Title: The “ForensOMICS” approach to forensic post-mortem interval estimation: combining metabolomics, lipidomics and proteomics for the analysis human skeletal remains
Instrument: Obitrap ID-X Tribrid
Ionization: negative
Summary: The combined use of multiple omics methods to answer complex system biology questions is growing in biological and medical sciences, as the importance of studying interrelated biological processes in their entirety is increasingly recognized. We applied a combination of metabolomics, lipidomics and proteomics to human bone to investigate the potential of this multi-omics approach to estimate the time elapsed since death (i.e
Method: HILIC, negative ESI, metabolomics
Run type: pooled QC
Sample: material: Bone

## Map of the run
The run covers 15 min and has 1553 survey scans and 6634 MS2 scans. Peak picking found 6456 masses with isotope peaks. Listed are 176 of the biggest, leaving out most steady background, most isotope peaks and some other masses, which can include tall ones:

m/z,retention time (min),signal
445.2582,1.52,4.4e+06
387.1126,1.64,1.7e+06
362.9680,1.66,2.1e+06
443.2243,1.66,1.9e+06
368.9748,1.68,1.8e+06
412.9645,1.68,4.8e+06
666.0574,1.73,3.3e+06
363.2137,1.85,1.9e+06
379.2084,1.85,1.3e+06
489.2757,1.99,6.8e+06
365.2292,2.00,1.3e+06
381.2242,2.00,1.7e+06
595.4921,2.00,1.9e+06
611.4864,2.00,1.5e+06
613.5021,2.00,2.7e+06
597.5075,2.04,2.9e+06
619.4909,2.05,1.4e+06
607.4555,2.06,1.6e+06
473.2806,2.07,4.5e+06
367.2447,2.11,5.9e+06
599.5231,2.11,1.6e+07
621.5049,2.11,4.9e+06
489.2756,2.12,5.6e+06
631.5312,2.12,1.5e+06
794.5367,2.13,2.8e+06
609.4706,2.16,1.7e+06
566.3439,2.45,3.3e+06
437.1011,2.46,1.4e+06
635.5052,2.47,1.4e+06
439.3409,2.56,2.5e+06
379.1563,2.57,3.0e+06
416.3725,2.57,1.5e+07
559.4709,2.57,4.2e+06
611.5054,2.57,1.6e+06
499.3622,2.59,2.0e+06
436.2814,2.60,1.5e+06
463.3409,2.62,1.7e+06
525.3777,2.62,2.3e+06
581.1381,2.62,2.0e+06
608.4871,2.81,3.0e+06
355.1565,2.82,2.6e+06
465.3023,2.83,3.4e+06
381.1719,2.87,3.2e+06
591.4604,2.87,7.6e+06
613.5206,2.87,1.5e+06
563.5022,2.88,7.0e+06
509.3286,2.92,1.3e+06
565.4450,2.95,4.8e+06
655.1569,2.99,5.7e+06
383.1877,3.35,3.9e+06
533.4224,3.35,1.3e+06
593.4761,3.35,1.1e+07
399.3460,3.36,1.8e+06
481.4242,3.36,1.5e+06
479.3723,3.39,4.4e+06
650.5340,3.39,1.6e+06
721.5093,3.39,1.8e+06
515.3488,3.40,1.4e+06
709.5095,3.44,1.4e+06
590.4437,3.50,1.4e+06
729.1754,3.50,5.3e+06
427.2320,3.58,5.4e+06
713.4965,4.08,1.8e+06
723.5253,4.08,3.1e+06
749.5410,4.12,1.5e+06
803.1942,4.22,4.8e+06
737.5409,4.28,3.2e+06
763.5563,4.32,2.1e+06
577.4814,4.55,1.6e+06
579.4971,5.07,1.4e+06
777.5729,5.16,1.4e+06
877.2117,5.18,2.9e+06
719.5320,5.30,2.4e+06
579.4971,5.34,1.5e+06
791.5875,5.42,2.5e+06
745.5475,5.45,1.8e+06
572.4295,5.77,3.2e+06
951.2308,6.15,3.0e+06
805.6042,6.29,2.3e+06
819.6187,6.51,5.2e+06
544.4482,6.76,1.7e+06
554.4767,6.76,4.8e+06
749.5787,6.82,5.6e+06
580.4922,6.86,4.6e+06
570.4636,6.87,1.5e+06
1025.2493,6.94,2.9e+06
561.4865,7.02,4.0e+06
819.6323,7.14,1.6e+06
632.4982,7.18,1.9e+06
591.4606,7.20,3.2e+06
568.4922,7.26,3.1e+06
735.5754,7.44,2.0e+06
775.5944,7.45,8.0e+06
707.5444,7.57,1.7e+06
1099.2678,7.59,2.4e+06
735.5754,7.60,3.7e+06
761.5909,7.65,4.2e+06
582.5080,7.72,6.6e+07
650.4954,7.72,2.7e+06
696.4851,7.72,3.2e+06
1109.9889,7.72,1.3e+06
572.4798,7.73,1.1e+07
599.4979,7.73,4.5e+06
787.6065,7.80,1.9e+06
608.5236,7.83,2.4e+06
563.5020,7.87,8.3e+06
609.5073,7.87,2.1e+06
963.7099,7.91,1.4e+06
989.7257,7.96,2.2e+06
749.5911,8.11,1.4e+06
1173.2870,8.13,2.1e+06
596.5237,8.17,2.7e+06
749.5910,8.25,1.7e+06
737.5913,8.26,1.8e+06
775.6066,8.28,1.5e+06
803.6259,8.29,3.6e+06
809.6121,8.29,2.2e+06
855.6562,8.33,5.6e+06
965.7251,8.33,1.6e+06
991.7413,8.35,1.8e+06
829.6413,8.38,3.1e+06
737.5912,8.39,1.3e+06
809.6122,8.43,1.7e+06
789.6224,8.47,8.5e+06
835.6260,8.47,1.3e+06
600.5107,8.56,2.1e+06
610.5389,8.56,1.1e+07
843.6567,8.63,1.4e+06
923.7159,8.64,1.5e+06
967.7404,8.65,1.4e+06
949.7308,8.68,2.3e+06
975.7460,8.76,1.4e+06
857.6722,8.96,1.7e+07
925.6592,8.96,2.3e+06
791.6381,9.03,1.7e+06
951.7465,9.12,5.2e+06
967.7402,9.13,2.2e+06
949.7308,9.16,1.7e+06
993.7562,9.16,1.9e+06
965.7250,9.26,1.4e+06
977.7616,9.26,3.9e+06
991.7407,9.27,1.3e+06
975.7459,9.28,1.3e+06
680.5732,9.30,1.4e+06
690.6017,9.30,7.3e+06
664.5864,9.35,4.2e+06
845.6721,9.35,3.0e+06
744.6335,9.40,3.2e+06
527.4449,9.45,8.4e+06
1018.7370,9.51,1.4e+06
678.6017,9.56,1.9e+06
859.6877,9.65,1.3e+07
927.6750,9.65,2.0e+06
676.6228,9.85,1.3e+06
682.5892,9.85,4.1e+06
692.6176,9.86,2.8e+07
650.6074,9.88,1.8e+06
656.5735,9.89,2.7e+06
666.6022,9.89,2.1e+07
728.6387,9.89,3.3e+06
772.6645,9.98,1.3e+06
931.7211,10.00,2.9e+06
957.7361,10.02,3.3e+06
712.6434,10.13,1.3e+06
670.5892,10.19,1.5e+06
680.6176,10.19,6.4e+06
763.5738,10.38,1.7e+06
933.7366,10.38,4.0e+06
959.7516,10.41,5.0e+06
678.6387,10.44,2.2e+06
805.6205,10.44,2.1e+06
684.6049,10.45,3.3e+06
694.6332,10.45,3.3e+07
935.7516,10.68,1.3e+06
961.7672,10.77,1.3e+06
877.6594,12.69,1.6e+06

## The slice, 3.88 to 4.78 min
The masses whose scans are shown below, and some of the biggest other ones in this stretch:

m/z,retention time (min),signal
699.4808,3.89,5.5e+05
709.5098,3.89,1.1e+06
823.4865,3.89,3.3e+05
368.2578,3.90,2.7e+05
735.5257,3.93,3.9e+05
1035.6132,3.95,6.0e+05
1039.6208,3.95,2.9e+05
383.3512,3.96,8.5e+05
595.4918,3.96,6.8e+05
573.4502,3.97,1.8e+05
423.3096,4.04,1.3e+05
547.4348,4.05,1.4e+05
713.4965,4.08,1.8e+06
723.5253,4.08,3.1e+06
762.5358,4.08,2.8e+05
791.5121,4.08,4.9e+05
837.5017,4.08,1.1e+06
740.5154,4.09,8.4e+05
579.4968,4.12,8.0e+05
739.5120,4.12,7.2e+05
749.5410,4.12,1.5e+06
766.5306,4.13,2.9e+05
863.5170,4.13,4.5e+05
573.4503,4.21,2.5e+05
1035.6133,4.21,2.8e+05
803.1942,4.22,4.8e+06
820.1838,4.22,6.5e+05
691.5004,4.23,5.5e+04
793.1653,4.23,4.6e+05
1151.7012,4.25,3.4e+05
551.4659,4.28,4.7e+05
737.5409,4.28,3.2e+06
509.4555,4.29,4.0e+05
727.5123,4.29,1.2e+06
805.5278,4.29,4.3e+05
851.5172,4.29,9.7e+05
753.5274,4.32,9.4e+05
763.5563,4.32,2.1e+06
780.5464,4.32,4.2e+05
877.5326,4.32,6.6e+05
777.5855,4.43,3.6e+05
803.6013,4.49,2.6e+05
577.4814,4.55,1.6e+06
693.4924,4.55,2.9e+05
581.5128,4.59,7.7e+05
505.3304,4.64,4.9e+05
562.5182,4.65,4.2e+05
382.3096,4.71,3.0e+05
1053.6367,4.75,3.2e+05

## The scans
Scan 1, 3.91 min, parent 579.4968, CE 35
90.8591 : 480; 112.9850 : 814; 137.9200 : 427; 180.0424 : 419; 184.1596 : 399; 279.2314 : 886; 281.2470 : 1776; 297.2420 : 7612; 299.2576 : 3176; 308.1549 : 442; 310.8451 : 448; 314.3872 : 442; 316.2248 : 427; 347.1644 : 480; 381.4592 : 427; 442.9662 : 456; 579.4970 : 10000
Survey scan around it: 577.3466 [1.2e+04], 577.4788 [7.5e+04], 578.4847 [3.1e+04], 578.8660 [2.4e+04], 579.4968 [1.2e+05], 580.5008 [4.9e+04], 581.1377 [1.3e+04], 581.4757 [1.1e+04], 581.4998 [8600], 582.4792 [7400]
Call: Tentative composition C36H67O5-. (p = 0.81). Class: Fatty Acyls.
Peak formulas, by exact mass: 279.2314 C18H31O2-; 281.2470 C18H33O2-; 297.2420 C18H33O3-; 299.2576 C18H35O3-; 579.4970 C36H67O5- precursor

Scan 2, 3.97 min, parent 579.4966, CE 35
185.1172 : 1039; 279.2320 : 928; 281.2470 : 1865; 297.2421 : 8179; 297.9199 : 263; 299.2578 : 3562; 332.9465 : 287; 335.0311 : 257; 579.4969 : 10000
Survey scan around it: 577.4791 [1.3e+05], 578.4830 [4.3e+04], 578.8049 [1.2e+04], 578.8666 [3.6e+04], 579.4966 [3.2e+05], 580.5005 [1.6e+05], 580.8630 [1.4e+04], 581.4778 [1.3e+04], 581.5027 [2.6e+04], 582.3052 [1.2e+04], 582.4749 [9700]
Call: Tentative composition C36H67O5-. (p = 0.81). Class: Fatty Acyls.
Peak formulas, by exact mass: 185.1172 C10H17O3-; 279.2320 C18H31O2-; 281.2470 C18H33O2-; 297.2421 C18H33O3-; 299.2578 C18H35O3-; 579.4969 C36H67O5- precursor

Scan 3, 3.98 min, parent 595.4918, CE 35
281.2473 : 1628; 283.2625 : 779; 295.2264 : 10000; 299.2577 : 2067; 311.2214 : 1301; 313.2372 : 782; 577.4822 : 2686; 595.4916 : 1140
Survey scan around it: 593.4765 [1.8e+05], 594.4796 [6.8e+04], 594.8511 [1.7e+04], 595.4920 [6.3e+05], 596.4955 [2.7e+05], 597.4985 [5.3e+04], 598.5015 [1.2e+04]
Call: The ion is C36H67O6-. (p = 0.97).
Peak formulas, by exact mass: 281.2473 C18H33O2-; 283.2625 C18H35O2-; 295.2264 C18H31O3-; 299.2577 C18H35O3-; 311.2214 C18H31O4-; 313.2372 C18H33O4-; 577.4822 C36H65O5- (loss of H2O); 595.4916 C36H67O6- precursor

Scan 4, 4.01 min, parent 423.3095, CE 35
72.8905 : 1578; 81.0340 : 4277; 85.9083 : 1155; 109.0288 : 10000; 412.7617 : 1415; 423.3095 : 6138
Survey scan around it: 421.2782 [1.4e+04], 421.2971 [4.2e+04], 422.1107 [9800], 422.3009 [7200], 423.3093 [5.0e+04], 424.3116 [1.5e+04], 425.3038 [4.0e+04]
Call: Tentative composition C25H43O5-. This scan alone may not settle the call. (p = 0.70).
Peak formulas, by exact mass: 81.0340 C5H5O-; 109.0288 C6H5O2-; 423.3095 C25H43O5- precursor

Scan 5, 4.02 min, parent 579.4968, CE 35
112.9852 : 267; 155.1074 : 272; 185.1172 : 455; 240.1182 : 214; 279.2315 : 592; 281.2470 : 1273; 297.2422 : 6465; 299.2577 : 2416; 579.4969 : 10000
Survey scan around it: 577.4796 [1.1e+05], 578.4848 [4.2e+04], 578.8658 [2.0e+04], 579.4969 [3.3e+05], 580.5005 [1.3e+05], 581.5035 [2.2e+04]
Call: Ion C36H67O5-, likely [M-H]- of C36H68O5; structure open. (p = 0.81). Class: Fatty Acyls.
Possible structures for C36H68O5 [M-H]- (probability): 12-[(Z,12R)-12-hydroxyoctadec-9-enoyl]oxyoctadecanoic acid, CCCCCCC(O)CC=CCCCCCCCC(=O)OC(CCCCCC)CCCCCCCCCCC(=O)O, p=6%; 10-[(E)-17-carboxyheptadec-6-en-9-yl]oxyoctadecanoic acid, CCCCCC=CCC(CCCCCCCCC(=O)O)OC(CCCCCCCC)CCCCCCCCC(=O)O, p=4%; other, p=90%
Peak formulas, by exact mass: 155.1074 C9H15O2-; 185.1172 C10H17O3-; 279.2315 C18H31O2-; 281.2470 C18H33O2-; 297.2422 C18H33O3-; 299.2577 C18H35O3-; 579.4969 C36H67O5- precursor

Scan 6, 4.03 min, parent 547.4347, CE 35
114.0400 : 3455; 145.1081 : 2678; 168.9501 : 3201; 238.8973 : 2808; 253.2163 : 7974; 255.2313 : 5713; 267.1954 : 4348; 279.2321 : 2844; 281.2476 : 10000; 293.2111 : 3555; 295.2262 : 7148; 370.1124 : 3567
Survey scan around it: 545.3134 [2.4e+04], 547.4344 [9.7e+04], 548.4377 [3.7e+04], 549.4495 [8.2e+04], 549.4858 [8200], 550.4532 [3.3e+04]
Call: Tentative composition C34H59O5-.
Peak formulas, by exact mass: 253.2163 C16H29O2-; 255.2313 C16H31O2-; 267.1954 C16H27O3-; 279.2321 C18H31O2-; 281.2476 C18H33O2-; 293.2111 C18H29O3-; 295.2262 C18H31O3-

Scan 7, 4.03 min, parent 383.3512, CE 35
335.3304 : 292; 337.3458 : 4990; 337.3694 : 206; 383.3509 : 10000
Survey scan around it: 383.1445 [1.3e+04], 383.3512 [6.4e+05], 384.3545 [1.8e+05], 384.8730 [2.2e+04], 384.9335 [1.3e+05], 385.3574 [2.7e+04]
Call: The ion is C24H47O3-. (p = 1.00).
Peak formulas, by exact mass: 335.3304 C23H43O- (loss of CH4O2); 337.3458 C23H45O- (loss of CH2O2); 383.3509 C24H47O3- precursor

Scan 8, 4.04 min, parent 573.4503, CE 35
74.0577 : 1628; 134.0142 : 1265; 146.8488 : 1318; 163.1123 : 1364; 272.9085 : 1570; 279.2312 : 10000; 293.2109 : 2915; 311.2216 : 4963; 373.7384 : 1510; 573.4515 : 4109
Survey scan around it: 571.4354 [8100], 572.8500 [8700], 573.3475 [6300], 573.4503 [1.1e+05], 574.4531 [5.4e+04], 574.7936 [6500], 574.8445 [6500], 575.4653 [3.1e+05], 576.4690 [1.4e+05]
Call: The ion is C36H61O5-. (p = 1.00).
Peak formulas, by exact mass: 163.1123 C11H15O-; 279.2312 C18H31O2-; 293.2109 C18H29O3-; 311.2216 C18H31O4-; 573.4515 C36H61O5- precursor

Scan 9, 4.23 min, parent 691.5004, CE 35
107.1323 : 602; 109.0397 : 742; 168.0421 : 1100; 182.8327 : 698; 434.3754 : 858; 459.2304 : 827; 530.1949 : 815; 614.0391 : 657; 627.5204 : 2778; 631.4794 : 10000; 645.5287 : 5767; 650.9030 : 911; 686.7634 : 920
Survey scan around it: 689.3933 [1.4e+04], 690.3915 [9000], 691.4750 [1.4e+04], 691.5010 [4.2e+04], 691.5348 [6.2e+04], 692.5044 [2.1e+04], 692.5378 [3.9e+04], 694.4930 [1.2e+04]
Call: [M+HCOO]- of SM 30:1;O2, C35H71N2O6P. (p = 0.94).
Peak formulas, by exact mass: 109.0397 C5H5N2O-; 168.0421 C4H11NO4P-; 434.3754 C24H53NO3P-; 631.4794 C34H68N2O6P- (loss of C2H4O2)

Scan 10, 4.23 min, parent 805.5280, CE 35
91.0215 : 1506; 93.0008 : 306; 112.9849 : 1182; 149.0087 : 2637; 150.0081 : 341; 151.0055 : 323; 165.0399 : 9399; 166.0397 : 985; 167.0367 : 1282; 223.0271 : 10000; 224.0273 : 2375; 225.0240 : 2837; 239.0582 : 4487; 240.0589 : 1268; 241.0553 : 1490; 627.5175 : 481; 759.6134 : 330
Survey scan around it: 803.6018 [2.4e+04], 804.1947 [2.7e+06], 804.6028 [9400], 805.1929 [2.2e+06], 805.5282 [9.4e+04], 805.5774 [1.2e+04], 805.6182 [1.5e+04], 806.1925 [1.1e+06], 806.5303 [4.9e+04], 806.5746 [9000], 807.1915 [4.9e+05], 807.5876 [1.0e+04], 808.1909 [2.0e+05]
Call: The ion is C41H74N4NaO10-. This ion alone may not settle the call. (p = 0.91).
Peak formulas, by exact mass: 112.9849 C2H2NaO4-; 224.0273 C6H7N3NaO5-

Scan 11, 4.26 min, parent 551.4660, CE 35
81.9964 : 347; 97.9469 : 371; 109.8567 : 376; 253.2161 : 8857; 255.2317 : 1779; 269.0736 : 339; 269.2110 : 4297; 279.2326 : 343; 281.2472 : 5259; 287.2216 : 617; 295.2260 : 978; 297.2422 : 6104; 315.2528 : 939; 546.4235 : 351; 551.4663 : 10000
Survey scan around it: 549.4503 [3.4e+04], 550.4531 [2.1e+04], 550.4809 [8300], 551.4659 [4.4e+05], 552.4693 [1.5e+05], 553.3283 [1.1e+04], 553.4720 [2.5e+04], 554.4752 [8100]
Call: The ion is C34H63O5-. (p = 1.00).
Peak formulas, by exact mass: 253.2161 C16H29O2-; 255.2317 C16H31O2-; 269.2110 C16H29O3-; 281.2472 C18H33O2-; 287.2216 C16H31O4-; 295.2260 C18H31O3-; 297.2422 C18H33O3-; 315.2528 C18H35O4-; 551.4663 C34H63O5- precursor

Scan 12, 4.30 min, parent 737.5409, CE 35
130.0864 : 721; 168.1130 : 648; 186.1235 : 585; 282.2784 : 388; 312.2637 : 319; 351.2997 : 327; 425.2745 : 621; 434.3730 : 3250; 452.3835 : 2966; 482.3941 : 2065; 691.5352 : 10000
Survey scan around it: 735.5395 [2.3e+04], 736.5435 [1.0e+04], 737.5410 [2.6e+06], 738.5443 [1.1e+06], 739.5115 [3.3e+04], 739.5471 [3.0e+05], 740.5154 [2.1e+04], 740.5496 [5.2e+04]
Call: The ion is C40H73N4O8-. (p = 0.95).
Peak formulas, by exact mass: 130.0864 C6H12NO2-; 168.1130 C8H14N3O-; 186.1235 C8H16N3O2-; 425.2745 C21H37N4O5-; 434.3730 C26H48N3O2-; 691.5352 C39H71N4O6- (loss of CH2O2)

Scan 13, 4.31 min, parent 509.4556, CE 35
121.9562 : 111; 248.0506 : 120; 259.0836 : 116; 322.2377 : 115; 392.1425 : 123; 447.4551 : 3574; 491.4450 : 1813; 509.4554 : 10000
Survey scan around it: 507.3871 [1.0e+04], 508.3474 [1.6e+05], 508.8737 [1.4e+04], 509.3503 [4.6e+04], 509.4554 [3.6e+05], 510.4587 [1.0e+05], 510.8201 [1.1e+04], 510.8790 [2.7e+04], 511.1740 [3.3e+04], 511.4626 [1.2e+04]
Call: Tentative composition C32H61O4-. (p = 0.79).
Possible structures for C32H62O4 [M-H]- (probability): 15,16-dimethyltriacontanedioic acid, CC(CCCCCCCCCCCCCC(=O)O)C(C)CCCCCCCCCCCCCC(=O)O, p=16%; 2-ethyl-2,3-diheptylhexadecanedioic acid, CCCCCCCC(CCCCCCCCCCCCC(=O)O)C(CC)(CCCCCCC)C(=O)O, p=7%; dotriacontanedioic acid, O=C(O)CCCCCCCCCCCCCCCCCCCCCCCCCCCCCCC(=O)O, p=5%; 2-methyl-2,3-bis(6-methylheptyl)pentadecanedioic acid, CC(C)CCCCCC(CCCCCCCCCCCC(=O)O)C(C)(CCCCCC(C)C)C(=O)O, p=4%; other, p=68%
Peak formulas, by exact mass: 447.4551 C31H59O- (loss of CH2O3); 491.4450 C32H59O3- (loss of H2O); 509.4554 C32H61O4- precursor

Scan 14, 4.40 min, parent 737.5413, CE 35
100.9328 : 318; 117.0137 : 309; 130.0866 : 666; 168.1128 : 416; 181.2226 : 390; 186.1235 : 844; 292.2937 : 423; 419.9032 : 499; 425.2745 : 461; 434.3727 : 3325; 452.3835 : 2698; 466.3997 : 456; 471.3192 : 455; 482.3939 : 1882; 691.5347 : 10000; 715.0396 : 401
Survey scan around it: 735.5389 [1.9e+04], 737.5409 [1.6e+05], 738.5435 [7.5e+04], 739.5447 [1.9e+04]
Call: The ion is C40H73N4O8-. (p = 0.95).
Peak formulas, by exact mass: 130.0866 C6H12NO2-; 168.1128 C8H14N3O-; 186.1235 C8H16N3O2-; 425.2745 C21H37N4O5-; 434.3727 C26H48N3O2-; 471.3192 C23H43N4O6-; 691.5347 C39H71N4O6- (loss of CH2O2)

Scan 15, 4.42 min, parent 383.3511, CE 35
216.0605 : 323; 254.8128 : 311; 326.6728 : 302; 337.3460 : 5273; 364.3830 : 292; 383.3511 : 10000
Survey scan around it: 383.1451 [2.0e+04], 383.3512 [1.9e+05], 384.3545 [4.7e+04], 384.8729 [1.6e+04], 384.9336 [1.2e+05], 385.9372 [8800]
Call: The ion is C24H47O3-. (p = 0.96).
Peak formulas, by exact mass: 337.3460 C23H45O- (loss of CH2O2); 383.3511 C24H47O3- precursor

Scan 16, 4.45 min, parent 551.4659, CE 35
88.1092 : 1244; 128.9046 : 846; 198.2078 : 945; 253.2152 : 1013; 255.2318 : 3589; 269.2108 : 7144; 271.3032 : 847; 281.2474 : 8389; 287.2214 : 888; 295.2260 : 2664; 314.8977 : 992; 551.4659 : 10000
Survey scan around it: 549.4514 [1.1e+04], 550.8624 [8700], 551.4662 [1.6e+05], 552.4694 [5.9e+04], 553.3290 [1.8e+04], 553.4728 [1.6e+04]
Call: The ion is C34H63O5-. (p = 1.00).
Peak formulas, by exact mass: 253.2152 C16H29O2-; 255.2318 C16H31O2-; 269.2108 C16H29O3-; 281.2474 C18H33O2-; 287.2214 C16H31O4-; 295.2260 C18H31O3-; 551.4659 C34H63O5- precursor

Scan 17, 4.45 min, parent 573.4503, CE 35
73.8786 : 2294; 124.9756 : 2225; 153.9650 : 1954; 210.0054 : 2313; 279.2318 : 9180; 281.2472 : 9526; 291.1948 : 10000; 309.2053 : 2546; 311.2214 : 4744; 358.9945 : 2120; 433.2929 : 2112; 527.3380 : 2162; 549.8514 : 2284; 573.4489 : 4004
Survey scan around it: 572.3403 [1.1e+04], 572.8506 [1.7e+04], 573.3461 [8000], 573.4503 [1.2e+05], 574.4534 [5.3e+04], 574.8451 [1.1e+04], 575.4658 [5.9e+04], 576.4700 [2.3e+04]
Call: Ion C36H61O5-, likely [M-H]- of C36H62O5; structure open. (p = 0.91).
Possible structures for C36H62O5 [M-H]- (probability): CCCCCC=CCC=CCCCCCCCC(=O)OC(C=CC1OC1CCCCCCCC(=O)O)CCCCC (in silico), p=5%; CCCCCC=CCC=CCCCCCCCC(=O)OC(CCCCCCCC(=O)CC=CCCCCC)C(=O)O, p=4%; CCC=CCC=CC(OC(=O)CCCCCCCC=CCCCCCCCC)C1OC1CCCCCCCC(=O)O (in silico), p=3%; other, p=88%
Peak formulas, by exact mass: 279.2318 C18H31O2-; 281.2472 C18H33O2-; 291.1948 C18H27O3-; 309.2053 C18H29O4-; 311.2214 C18H31O4-; 433.2929 C26H41O5-; 573.4489 C36H61O5- precursor

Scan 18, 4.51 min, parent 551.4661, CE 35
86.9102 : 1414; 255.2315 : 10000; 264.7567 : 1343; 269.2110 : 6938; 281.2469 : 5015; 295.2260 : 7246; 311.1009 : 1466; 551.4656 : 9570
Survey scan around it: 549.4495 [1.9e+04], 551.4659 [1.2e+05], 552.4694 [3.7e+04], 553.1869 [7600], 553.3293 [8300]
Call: The ion is C34H63O5-. (p = 0.98).
Peak formulas, by exact mass: 255.2315 C16H31O2-; 269.2110 C16H29O3-; 281.2469 C18H33O2-; 295.2260 C18H31O3-; 551.4656 C34H63O5- precursor

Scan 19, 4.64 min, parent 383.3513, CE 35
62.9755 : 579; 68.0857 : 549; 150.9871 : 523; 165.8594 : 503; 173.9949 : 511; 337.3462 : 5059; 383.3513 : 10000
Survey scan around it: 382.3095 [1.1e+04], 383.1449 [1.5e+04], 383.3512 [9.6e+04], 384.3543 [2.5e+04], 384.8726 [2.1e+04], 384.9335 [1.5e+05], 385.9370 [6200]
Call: Tentative composition C24H47O3-. (p = 0.65).
Peak formulas, by exact mass: 337.3462 C23H45O- (loss of CH2O2); 383.3513 C24H47O3- precursor

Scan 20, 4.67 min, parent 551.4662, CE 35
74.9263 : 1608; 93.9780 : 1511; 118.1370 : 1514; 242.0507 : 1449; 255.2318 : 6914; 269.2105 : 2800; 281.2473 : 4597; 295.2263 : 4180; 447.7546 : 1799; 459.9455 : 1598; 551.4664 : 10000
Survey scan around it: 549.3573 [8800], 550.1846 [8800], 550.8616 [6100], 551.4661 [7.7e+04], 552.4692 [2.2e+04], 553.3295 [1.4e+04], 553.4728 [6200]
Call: Ion C34H63O5-, likely [M-H]- of C34H64O5; structure open. (p = 0.90).
Peak formulas, by exact mass: 255.2318 C16H31O2-; 269.2105 C16H29O3-; 281.2473 C18H33O2-; 295.2263 C18H31O3-; 551.4664 C34H63O5- precursor

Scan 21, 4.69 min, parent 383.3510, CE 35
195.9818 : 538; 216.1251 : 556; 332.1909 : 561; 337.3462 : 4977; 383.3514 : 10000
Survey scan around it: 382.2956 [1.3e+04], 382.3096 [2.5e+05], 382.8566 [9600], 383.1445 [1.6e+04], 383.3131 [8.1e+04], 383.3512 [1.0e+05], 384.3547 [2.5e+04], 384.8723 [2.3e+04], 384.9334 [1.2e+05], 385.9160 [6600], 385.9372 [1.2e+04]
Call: Tentative composition C24H47O3-. (p = 0.87) The spectrum may be mixed.
Peak formulas, by exact mass: 337.3462 C23H45O- (loss of CH2O2); 383.3514 C24H47O3- precursor

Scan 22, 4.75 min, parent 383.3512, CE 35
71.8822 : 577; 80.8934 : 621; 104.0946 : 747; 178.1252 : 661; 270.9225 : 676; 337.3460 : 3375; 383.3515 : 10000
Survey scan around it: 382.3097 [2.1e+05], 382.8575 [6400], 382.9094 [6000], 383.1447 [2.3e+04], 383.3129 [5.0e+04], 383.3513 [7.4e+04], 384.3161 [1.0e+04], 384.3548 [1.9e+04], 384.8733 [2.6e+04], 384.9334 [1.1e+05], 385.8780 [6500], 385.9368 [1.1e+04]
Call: Tentative composition C24H47O3-. (p = 0.65) The spectrum may be mixed.
Peak formulas, by exact mass: 337.3460 C23H45O- (loss of CH2O2); 383.3515 C24H47O3- precursor

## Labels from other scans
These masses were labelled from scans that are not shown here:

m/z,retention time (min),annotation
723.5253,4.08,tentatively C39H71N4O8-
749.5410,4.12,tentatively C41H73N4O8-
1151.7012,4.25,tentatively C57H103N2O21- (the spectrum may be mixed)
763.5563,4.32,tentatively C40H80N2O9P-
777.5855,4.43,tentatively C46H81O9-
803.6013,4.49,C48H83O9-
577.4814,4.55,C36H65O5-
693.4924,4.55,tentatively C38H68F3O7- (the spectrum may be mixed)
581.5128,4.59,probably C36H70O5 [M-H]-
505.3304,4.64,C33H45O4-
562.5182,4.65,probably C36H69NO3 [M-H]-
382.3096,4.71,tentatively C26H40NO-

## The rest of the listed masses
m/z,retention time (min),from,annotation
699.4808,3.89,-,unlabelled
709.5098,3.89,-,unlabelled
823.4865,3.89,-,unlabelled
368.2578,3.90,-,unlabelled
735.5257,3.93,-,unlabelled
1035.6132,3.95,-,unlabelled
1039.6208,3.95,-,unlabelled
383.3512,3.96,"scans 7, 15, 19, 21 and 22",C24H47O3-
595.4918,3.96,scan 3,C36H67O6-
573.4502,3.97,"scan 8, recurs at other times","C36H61O5- (perhaps background, or a peak's tail)"
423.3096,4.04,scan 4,tentatively C25H43O5-
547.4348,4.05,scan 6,tentatively C34H59O5-
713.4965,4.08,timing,probably [M+Cl]- of the molecule that gives 723.5253 (tentatively C38H70N4O6)
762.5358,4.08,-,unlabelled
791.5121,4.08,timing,probably [M+HCOO+HCOONa]- of the molecule that gives 723.5253 (tentatively C38H70N4O6)
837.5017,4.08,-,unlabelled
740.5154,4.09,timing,probably [M+NO3]- of the molecule that gives 723.5253 (tentatively C38H70N4O6)
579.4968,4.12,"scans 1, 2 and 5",probably C36H68O5 [M-H]-
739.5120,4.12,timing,probably [M+Cl]- of the molecule that gives 749.5410 (tentatively C40H72N4O6)
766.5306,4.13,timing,probably [M+NO3]- of the molecule that gives 749.5410 (tentatively C40H72N4O6)
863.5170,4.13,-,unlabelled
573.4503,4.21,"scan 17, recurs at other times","probably C36H62O5 [M-H]- (perhaps background, or a peak's tail)"
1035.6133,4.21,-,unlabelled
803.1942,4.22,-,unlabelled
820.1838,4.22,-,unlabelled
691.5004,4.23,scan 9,"SM 30:1;O2, C35H71N2O6P [M+HCOO]-"
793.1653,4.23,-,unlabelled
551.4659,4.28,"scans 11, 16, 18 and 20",probably C34H64O5 [M-H]-
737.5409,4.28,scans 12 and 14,"C40H73N4O8-, which with 727.5123 and 805.5278 fits [M+HCOO]- of C39H72N4O6"
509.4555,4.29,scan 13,tentatively C32H61O4-
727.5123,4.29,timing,probably [M+Cl]- of the molecule that gives 737.5409 (C39H72N4O6)
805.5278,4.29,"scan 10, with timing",probably [M+HCOO+HCOONa]- of the molecule that gives 737.5409 (C39H72N4O6)
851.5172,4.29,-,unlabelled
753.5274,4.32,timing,probably [M+Cl]- of the molecule that gives 763.5563 (tentatively C39H79N2O7P)
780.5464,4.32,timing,probably [M+NO3]- of the molecule that gives 763.5563 (tentatively C39H79N2O7P)
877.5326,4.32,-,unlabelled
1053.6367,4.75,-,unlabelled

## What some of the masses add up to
- At 4.08 min, 4 masses probably come from one molecule, C38H70N4O6: 723.5253 [M+HCOO]-, 713.4965 [M+Cl]-, 740.5154 [M+NO3]- and 791.5121 [M+HCOO+HCOONa]-.
- At 4.12 min, 3 masses probably come from one molecule, C40H72N4O6: 749.5410 [M+HCOO]-, 739.5120 [M+Cl]- and 766.5306 [M+NO3]-.
- At 4.28 min, 3 masses probably come from one molecule, C39H72N4O6: 737.5409 [M+HCOO]-, 727.5123 [M+Cl]- and 805.5278 [M+HCOO+HCOONa]-.
- At 4.32 min, 3 masses probably come from one molecule, C39H79N2O7P: 763.5563 [M+HCOO]-, 753.5274 [M+Cl]- and 780.5464 [M+NO3]-.